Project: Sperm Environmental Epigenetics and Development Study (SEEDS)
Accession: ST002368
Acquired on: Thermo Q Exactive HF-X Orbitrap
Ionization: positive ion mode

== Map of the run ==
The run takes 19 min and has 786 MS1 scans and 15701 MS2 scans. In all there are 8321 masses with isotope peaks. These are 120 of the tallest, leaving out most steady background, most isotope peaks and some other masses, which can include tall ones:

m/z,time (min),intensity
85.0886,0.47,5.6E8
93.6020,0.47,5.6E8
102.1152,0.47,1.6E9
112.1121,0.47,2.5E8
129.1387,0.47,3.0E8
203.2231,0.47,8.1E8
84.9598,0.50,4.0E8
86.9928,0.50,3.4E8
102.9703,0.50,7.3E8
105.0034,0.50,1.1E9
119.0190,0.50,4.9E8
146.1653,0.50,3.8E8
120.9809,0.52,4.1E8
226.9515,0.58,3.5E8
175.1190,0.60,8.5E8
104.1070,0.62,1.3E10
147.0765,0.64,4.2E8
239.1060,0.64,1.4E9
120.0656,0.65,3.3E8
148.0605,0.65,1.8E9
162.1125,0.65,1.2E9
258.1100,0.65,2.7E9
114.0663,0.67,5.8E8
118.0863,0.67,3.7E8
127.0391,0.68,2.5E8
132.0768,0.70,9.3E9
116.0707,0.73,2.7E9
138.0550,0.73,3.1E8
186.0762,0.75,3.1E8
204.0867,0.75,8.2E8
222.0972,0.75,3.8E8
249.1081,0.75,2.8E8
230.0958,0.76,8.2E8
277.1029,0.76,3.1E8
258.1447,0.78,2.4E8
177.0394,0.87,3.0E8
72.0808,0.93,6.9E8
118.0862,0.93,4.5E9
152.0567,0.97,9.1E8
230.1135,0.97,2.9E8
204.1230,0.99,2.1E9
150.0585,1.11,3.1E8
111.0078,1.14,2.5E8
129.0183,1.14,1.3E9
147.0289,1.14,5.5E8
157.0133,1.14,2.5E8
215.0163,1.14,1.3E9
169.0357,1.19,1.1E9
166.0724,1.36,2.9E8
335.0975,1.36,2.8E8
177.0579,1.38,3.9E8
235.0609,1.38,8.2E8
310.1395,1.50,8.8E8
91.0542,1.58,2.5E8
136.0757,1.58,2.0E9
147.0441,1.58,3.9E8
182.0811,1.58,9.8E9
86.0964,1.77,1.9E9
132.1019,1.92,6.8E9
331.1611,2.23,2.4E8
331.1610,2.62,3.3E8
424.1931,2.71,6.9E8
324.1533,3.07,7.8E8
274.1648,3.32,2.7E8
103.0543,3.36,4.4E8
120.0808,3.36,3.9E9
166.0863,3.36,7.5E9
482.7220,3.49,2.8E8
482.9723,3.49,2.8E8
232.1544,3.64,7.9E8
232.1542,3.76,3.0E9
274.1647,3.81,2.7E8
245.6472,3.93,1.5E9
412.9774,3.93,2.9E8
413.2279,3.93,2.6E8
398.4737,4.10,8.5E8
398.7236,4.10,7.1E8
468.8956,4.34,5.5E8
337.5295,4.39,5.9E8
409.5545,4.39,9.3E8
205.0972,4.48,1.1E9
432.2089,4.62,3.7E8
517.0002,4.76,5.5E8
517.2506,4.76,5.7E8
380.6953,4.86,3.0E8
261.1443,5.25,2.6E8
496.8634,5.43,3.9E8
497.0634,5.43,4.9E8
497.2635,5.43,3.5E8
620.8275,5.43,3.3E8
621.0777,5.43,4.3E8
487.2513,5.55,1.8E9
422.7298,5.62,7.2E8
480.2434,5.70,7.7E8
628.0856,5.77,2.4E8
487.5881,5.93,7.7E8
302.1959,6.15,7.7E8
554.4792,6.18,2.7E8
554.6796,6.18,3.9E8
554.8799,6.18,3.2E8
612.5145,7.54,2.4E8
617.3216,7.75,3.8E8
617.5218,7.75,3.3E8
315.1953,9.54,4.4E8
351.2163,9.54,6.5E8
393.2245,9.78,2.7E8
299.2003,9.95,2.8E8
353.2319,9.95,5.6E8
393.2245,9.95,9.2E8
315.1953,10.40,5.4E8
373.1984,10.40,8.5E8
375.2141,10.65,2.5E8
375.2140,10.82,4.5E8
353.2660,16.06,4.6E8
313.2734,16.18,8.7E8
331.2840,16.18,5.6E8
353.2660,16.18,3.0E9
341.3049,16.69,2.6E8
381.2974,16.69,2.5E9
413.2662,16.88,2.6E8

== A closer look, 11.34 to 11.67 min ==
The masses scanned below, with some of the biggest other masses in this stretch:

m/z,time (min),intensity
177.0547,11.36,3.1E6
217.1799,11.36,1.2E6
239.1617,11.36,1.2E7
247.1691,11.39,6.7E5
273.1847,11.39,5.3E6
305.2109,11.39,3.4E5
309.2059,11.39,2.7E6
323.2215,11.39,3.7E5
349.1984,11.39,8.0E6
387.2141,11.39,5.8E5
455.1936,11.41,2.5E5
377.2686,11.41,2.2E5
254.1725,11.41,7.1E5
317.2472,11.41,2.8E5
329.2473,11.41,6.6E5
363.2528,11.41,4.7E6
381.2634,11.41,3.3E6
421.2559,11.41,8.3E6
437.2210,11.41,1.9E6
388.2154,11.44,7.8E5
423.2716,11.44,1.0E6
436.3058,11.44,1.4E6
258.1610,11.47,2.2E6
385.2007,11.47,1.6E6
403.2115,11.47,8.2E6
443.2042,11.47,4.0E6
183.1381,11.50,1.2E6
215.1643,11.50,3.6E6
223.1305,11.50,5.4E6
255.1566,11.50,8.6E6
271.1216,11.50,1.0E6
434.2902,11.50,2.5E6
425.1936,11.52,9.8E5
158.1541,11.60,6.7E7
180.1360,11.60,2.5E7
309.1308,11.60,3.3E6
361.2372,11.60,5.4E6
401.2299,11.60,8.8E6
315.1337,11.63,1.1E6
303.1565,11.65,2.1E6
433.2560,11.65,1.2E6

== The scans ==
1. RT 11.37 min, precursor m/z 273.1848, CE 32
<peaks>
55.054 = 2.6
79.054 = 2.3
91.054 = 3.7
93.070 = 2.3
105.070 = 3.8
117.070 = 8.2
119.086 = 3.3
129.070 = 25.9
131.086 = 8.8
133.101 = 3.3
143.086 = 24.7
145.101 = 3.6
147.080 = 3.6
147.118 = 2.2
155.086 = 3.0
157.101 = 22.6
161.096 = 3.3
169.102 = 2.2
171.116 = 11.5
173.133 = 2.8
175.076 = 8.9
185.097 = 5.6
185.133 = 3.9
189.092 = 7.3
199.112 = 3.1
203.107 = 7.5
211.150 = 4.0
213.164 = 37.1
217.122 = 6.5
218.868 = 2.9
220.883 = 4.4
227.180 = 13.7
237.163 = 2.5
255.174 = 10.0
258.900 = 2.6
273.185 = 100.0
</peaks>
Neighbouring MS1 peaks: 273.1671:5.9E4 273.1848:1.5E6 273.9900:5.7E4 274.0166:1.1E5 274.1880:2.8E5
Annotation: Ion formula C18H25O2+; adduct and structure open. Confidence 0.99.
Fragment ions: 273.185: C18H25O2+ (precursor); 255.174: C18H23O+ loss of H2O; 237.163: C18H21+ loss of 2 H2O; 227.180: C17H23+ loss of CH2O2; 217.122: C14H17O2+ loss of C4H8; 213.164: C16H21+ loss of C2H4O2; 203.107: C13H15O2+ loss of C5H10; 199.112: C14H15O+ loss of C4H10O; 189.092: C12H13O2+ loss of C6H12; 185.133: C14H17+ loss of C4H8O2; 185.097: C13H13O+ loss of C5H12O; 175.076: C11H11O2+ loss of C7H14; 173.133: C13H17+; 171.116: C13H15+; 169.102: C13H13+; 161.096: C11H13O+; 157.101: C12H13+; 155.086: C12H11+; 147.118: C11H15+; 147.080: C10H11O+; 145.101: C11H13+; 143.086: C11H11+; 133.101: C10H13+; 131.086: C10H11+; 129.070: C10H9+; 119.086: C9H11+; 117.070: C9H9+; 105.070: C8H9+; 93.070: C7H9+; 91.054: C7H7+; 79.054: C6H7+; 55.054: C4H7+

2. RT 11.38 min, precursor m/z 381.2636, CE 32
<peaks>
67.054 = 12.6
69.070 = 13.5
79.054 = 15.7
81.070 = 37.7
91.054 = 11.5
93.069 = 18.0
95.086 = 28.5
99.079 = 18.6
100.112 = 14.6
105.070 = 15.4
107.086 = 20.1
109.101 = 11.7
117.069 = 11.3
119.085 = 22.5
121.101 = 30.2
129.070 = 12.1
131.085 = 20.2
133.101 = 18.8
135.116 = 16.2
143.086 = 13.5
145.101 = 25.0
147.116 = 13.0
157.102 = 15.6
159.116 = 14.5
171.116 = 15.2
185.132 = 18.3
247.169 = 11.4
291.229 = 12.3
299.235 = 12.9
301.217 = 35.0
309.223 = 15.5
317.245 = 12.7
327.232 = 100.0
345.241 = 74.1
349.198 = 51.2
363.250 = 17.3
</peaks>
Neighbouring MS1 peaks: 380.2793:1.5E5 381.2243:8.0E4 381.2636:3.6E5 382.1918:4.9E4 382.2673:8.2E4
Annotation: Ion formula C22H37O5+; adduct and structure open. Confidence 1.00.
Fragment ions: 345.241: C22H33O3+ loss of 2 H2O; 327.232: C22H31O2+ loss of 3 H2O; 301.217: C20H29O2+; 247.169: C16H23O2+; 185.132: C14H17+; 159.116: C12H15+; 157.102: C12H13+; 147.116: C11H15+; 145.101: C11H13+; 143.086: C11H11+; 135.116: C10H15+; 133.101: C10H13+; 131.085: C10H11+; 129.070: C10H9+; 121.101: C9H13+; 119.085: C9H11+; 109.101: C8H13+; 107.086: C8H11+; 105.070: C8H9+; 95.086: C7H11+; 93.069: C7H9+; 91.054: C7H7+; 81.070: C6H9+; 79.054: C6H7+; 69.070: C5H9+; 67.054: C5H7+

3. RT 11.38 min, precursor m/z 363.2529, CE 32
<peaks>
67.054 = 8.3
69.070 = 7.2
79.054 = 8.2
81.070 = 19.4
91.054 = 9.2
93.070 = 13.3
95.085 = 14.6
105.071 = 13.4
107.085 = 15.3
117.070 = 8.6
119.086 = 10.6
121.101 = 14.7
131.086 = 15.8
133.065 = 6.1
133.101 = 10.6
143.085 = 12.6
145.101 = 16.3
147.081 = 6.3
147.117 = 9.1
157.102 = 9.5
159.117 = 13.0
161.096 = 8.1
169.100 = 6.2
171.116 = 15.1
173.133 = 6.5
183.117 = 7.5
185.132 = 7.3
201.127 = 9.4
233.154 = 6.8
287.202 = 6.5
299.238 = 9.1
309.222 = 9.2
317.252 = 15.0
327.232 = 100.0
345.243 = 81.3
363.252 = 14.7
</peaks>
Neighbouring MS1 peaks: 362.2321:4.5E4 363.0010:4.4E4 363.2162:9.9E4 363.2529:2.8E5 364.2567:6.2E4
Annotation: Ion formula C22H35O4+; adduct and structure open. Confidence 1.00.
Fragment ions: 363.252: C22H35O4+ (precursor); 345.243: C22H33O3+ loss of H2O; 327.232: C22H31O2+ loss of 2 H2O; 309.222: C22H29O+ loss of 3 H2O; 233.154: C15H21O2+; 201.127: C14H17O+; 183.117: C14H15+; 173.133: C13H17+; 171.116: C13H15+; 169.100: C13H13+; 161.096: C11H13O+; 159.117: C12H15+; 157.102: C12H13+; 147.117: C11H15+; 147.081: C10H11O+; 145.101: C11H13+; 143.085: C11H11+; 133.101: C10H13+; 133.065: C9H9O+; 131.086: C10H11+; 121.101: C9H13+; 119.086: C9H11+; 117.070: C9H9+; 107.085: C8H11+; 105.071: C8H9+; 95.085: C7H11+; 93.070: C7H9+; 91.054: C7H7+; 81.070: C6H9+; 79.054: C6H7+; 69.070: C5H9+; 67.054: C5H7+

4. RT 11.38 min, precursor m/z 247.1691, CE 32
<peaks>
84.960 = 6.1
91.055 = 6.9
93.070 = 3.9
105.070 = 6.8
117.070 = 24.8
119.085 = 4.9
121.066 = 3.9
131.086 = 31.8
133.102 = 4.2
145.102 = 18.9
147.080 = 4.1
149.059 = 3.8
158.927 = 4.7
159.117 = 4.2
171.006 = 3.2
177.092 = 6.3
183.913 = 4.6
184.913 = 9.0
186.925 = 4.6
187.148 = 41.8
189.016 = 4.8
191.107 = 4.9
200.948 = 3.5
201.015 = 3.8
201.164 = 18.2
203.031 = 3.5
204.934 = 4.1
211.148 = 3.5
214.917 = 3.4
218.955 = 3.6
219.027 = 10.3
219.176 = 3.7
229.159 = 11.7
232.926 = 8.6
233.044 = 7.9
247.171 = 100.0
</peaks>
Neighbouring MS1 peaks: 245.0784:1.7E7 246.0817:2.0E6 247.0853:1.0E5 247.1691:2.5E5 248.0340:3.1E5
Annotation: Ion formula C16H23O2+; adduct and structure open. Confidence 1.00.
Fragment ions: 247.171: C16H23O2+ (precursor); 229.159: C16H21O+ loss of H2O; 211.148: C16H19+ loss of 2 H2O; 201.164: C15H21+ loss of CH2O2; 191.107: C12H15O2+ loss of C4H8; 187.148: C14H19+ loss of C2H4O2; 177.092: C11H13O2+ loss of C5H10; 159.117: C12H15+ loss of C4H8O2; 149.059: C9H9O2+ loss of C7H14; 147.080: C10H11O+; 145.102: C11H13+; 133.102: C10H13+; 131.086: C10H11+; 121.066: C8H9O+; 119.085: C9H11+; 117.070: C9H9+; 105.070: C8H9+; 93.070: C7H9+; 91.055: C7H7+

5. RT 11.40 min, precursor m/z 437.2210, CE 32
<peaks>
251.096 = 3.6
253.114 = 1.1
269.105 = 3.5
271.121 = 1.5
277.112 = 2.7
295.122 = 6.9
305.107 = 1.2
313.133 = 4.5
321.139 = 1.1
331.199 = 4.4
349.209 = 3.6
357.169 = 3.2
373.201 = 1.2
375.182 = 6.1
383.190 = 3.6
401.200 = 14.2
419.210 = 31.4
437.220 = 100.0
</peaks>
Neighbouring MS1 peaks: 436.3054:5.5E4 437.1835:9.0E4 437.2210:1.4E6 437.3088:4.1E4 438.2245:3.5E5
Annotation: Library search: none. Formula: undetermined. Neutral losses: H2O to 419.210, 2 H2O to 401.200, 3 H2O to 383.190.

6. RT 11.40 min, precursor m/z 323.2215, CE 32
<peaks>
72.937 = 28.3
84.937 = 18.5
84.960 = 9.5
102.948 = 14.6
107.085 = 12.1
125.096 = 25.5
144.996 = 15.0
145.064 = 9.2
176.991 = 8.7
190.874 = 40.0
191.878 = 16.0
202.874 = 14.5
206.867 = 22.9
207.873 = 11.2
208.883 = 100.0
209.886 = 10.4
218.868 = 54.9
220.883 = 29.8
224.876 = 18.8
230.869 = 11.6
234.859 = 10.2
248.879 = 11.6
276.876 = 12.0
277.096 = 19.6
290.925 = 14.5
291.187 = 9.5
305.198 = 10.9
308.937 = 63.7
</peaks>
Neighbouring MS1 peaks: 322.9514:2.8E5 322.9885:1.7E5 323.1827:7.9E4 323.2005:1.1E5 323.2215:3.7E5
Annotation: Ion formula C19H31O4+; adduct and structure open. A better scan would help confirm this. Some main peaks are unassigned, so the spectrum may be mixed. The spectrum may be mixed.

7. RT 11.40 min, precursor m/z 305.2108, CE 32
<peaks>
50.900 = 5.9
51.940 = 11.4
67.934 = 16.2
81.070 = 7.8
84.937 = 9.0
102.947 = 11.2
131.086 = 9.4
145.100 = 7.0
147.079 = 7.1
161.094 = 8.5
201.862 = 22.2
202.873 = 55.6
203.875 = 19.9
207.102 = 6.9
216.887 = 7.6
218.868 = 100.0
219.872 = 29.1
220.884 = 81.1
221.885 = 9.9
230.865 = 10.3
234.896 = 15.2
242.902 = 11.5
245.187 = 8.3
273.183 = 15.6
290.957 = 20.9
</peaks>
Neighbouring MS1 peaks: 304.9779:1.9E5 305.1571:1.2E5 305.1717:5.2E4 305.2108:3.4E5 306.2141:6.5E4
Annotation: Ion formula C19H29O3+; adduct and structure open. A better scan would help confirm this. Some main peaks are unassigned, so the spectrum may be mixed. The spectrum may be mixed.

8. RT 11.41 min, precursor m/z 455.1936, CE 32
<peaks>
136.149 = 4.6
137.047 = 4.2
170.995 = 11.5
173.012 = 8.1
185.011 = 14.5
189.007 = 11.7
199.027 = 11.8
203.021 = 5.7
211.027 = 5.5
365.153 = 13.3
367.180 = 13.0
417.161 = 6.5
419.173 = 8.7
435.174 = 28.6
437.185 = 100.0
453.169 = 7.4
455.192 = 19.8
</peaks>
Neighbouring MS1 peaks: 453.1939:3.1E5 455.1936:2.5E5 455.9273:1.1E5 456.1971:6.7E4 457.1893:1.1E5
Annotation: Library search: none. Candidate ion formulas, none certain: C22H32ClN2O6+, score 0.20.

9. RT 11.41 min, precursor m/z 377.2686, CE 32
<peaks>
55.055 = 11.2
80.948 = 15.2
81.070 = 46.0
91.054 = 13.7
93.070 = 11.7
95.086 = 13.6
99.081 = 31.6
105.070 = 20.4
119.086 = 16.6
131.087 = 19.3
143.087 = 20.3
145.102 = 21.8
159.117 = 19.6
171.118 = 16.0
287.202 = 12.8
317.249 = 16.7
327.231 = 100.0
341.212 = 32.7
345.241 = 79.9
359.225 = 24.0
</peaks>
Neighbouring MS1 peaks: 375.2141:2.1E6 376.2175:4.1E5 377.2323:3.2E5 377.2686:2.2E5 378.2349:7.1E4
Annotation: Ion formula C23H37O4+; adduct and structure open. Confidence 0.98.
Fragment ions: 327.231: C22H31O2+; 171.118: C13H15+; 159.117: C12H15+; 145.102: C11H13+; 131.087: C10H11+; 119.086: C9H11+; 105.070: C8H9+; 99.081: C6H11O+; 95.086: C7H11+; 93.070: C7H9+; 91.054: C7H7+; 81.070: C6H9+; 55.055: C4H7+

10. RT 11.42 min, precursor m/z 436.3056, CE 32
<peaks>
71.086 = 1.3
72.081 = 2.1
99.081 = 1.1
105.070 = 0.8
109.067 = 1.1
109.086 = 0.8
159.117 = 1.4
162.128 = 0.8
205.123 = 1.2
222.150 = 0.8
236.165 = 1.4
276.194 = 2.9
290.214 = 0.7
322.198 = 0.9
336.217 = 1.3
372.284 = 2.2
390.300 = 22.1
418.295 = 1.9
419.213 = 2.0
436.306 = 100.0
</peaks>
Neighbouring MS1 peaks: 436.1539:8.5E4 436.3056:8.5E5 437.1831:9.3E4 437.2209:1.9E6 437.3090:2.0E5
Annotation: Ion formula C25H42NO5+; adduct and structure open. Confidence 0.99.
Fragment ions: 436.306: C25H42NO5+ (precursor); 418.295: C25H40NO4+ loss of H2O; 390.300: C24H40NO3+ loss of CH2O2; 336.217: C19H30NO4+; 236.165: C14H22NO2+; 205.123: C13H17O2+; 159.117: C12H15+; 99.081: C6H11O+; 72.081: C4H10N+; 71.086: C5H11+

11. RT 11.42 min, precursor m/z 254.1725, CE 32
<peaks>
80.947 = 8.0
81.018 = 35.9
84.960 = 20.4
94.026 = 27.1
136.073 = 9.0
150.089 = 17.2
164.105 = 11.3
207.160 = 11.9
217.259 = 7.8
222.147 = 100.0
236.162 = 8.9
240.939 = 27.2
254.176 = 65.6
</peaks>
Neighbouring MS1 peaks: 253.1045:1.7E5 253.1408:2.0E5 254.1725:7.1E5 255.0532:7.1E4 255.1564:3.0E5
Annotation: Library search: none. Candidate ion formulas, none certain: C12H25NNaO3+, score 0.34. Neutral losses: CH4O to 222.147.

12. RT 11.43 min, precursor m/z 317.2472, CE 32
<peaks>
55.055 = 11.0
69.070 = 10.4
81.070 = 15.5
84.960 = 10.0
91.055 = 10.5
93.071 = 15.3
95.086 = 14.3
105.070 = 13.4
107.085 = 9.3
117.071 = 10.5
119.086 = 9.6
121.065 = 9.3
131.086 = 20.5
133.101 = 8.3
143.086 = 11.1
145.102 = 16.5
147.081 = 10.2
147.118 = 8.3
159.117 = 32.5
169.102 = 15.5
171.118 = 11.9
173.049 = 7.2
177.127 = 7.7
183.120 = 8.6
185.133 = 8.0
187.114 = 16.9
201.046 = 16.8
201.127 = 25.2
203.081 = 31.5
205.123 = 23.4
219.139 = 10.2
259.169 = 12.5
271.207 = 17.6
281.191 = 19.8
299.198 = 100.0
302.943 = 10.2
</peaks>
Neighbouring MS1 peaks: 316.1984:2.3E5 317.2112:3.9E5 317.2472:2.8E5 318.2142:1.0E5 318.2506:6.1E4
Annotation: Ion formula C21H33O2+; adduct and structure open. Confidence 1.00. The spectrum may be mixed.
Fragment ions: 259.169: C17H23O2+ loss of C4H10; 219.139: C14H19O2+ loss of C7H14; 205.123: C13H17O2+; 201.127: C14H17O+; 185.133: C14H17+; 177.127: C12H17O+; 169.102: C13H13+; 159.117: C12H15+; 147.081: C10H11O+; 145.102: C11H13+; 143.086: C11H11+; 133.101: C10H13+; 131.086: C10H11+; 121.065: C8H9O+; 119.086: C9H11+; 117.071: C9H9+; 107.085: C8H11+; 105.070: C8H9+; 95.086: C7H11+; 93.071: C7H9+; 91.055: C7H7+; 81.070: C6H9+; 69.070: C5H9+; 55.055: C4H7+

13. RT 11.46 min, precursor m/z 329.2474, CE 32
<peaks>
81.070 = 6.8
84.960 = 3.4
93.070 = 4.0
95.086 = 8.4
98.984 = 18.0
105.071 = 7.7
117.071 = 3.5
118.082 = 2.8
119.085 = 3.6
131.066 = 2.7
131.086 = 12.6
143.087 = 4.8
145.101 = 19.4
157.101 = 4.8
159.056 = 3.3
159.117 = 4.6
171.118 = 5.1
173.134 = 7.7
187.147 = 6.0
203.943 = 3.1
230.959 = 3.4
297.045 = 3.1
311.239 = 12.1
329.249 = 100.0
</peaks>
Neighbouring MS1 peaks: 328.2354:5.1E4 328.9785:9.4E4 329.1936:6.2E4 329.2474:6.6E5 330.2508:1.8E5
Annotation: Ion formula C22H33O2+; adduct and structure open. Confidence 1.00.
Fragment ions: 329.249: C22H33O2+ (precursor); 171.118: C13H15+; 159.117: C12H15+; 157.101: C12H13+; 145.101: C11H13+; 131.086: C10H11+; 119.085: C9H11+; 105.071: C8H9+; 95.086: C7H11+; 93.070: C7H9+; 81.070: C6H9+

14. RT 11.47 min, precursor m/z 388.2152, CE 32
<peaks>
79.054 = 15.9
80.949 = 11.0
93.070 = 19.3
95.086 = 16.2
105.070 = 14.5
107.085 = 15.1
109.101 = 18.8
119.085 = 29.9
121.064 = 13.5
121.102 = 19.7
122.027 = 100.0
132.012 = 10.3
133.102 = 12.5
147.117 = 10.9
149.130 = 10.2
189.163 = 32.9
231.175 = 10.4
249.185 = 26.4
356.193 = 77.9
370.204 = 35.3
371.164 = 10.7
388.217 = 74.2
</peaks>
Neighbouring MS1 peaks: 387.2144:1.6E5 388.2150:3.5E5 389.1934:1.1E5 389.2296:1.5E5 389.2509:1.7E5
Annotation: C19H34NO5S+; most likely C19H33NO5S as [M+H]+. No structure assigned. Confidence 0.94.
Fragment ions: 388.217: C19H34NO5S+ (precursor); 370.204: C19H32NO4S+ loss of H2O; 249.185: C16H25O2+; 231.175: C16H23O+; 189.163: C14H21+; 147.117: C11H15+; 132.012: C4H6NO2S+; 122.027: C3H8NO2S+; 121.102: C9H13+; 121.064: C8H9O+; 119.085: C9H11+; 109.101: C8H13+; 107.085: C8H11+; 105.070: C8H9+; 95.086: C7H11+; 93.070: C7H9+; 79.054: C6H7+

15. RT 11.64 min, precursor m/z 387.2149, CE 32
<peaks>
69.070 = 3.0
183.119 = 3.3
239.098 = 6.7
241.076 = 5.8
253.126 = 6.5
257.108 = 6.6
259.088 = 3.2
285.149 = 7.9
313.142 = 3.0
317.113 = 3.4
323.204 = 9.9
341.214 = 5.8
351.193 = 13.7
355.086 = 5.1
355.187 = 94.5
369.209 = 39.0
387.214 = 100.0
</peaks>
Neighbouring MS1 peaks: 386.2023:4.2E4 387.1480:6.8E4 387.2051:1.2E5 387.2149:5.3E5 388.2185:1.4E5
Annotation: Ion formula C21H32NaO5+; adduct and structure open. A better scan would help confirm this. Confidence 0.90.
Fragment ions: 387.214: C21H32NaO5+ (precursor); 355.187: C20H28NaO4+ loss of CH4O; 285.149: C18H21O3+

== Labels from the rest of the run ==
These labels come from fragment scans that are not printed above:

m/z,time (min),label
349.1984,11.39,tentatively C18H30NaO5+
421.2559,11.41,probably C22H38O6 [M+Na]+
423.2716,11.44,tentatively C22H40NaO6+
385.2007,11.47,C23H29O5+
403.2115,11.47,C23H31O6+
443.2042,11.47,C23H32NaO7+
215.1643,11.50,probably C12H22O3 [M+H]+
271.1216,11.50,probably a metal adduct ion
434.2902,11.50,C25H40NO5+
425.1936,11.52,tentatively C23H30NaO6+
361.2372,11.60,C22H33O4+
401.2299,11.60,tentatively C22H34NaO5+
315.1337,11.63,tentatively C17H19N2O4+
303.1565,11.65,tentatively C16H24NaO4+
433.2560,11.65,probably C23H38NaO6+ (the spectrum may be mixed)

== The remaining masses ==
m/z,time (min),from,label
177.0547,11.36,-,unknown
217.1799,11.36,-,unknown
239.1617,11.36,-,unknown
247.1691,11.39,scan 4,C16H23O2+
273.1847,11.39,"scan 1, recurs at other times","C18H25O2+ (perhaps background, or a peak's tail)"
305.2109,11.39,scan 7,probably C19H29O3+ (the spectrum may be mixed)
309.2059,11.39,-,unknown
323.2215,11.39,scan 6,probably C19H31O4+ (the spectrum may be mixed)
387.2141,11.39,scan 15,probably C21H32NaO5+
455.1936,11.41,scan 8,unknown
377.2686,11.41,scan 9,C23H37O4+
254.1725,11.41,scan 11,unknown
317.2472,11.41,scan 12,C21H33O2+ (the spectrum may be mixed)
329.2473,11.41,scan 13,C22H33O2+
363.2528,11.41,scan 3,C22H35O4+
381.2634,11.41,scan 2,C22H37O5+
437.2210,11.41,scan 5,unknown
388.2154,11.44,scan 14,probably C19H33NO5S [M+H]+
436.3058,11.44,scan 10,C25H42NO5+
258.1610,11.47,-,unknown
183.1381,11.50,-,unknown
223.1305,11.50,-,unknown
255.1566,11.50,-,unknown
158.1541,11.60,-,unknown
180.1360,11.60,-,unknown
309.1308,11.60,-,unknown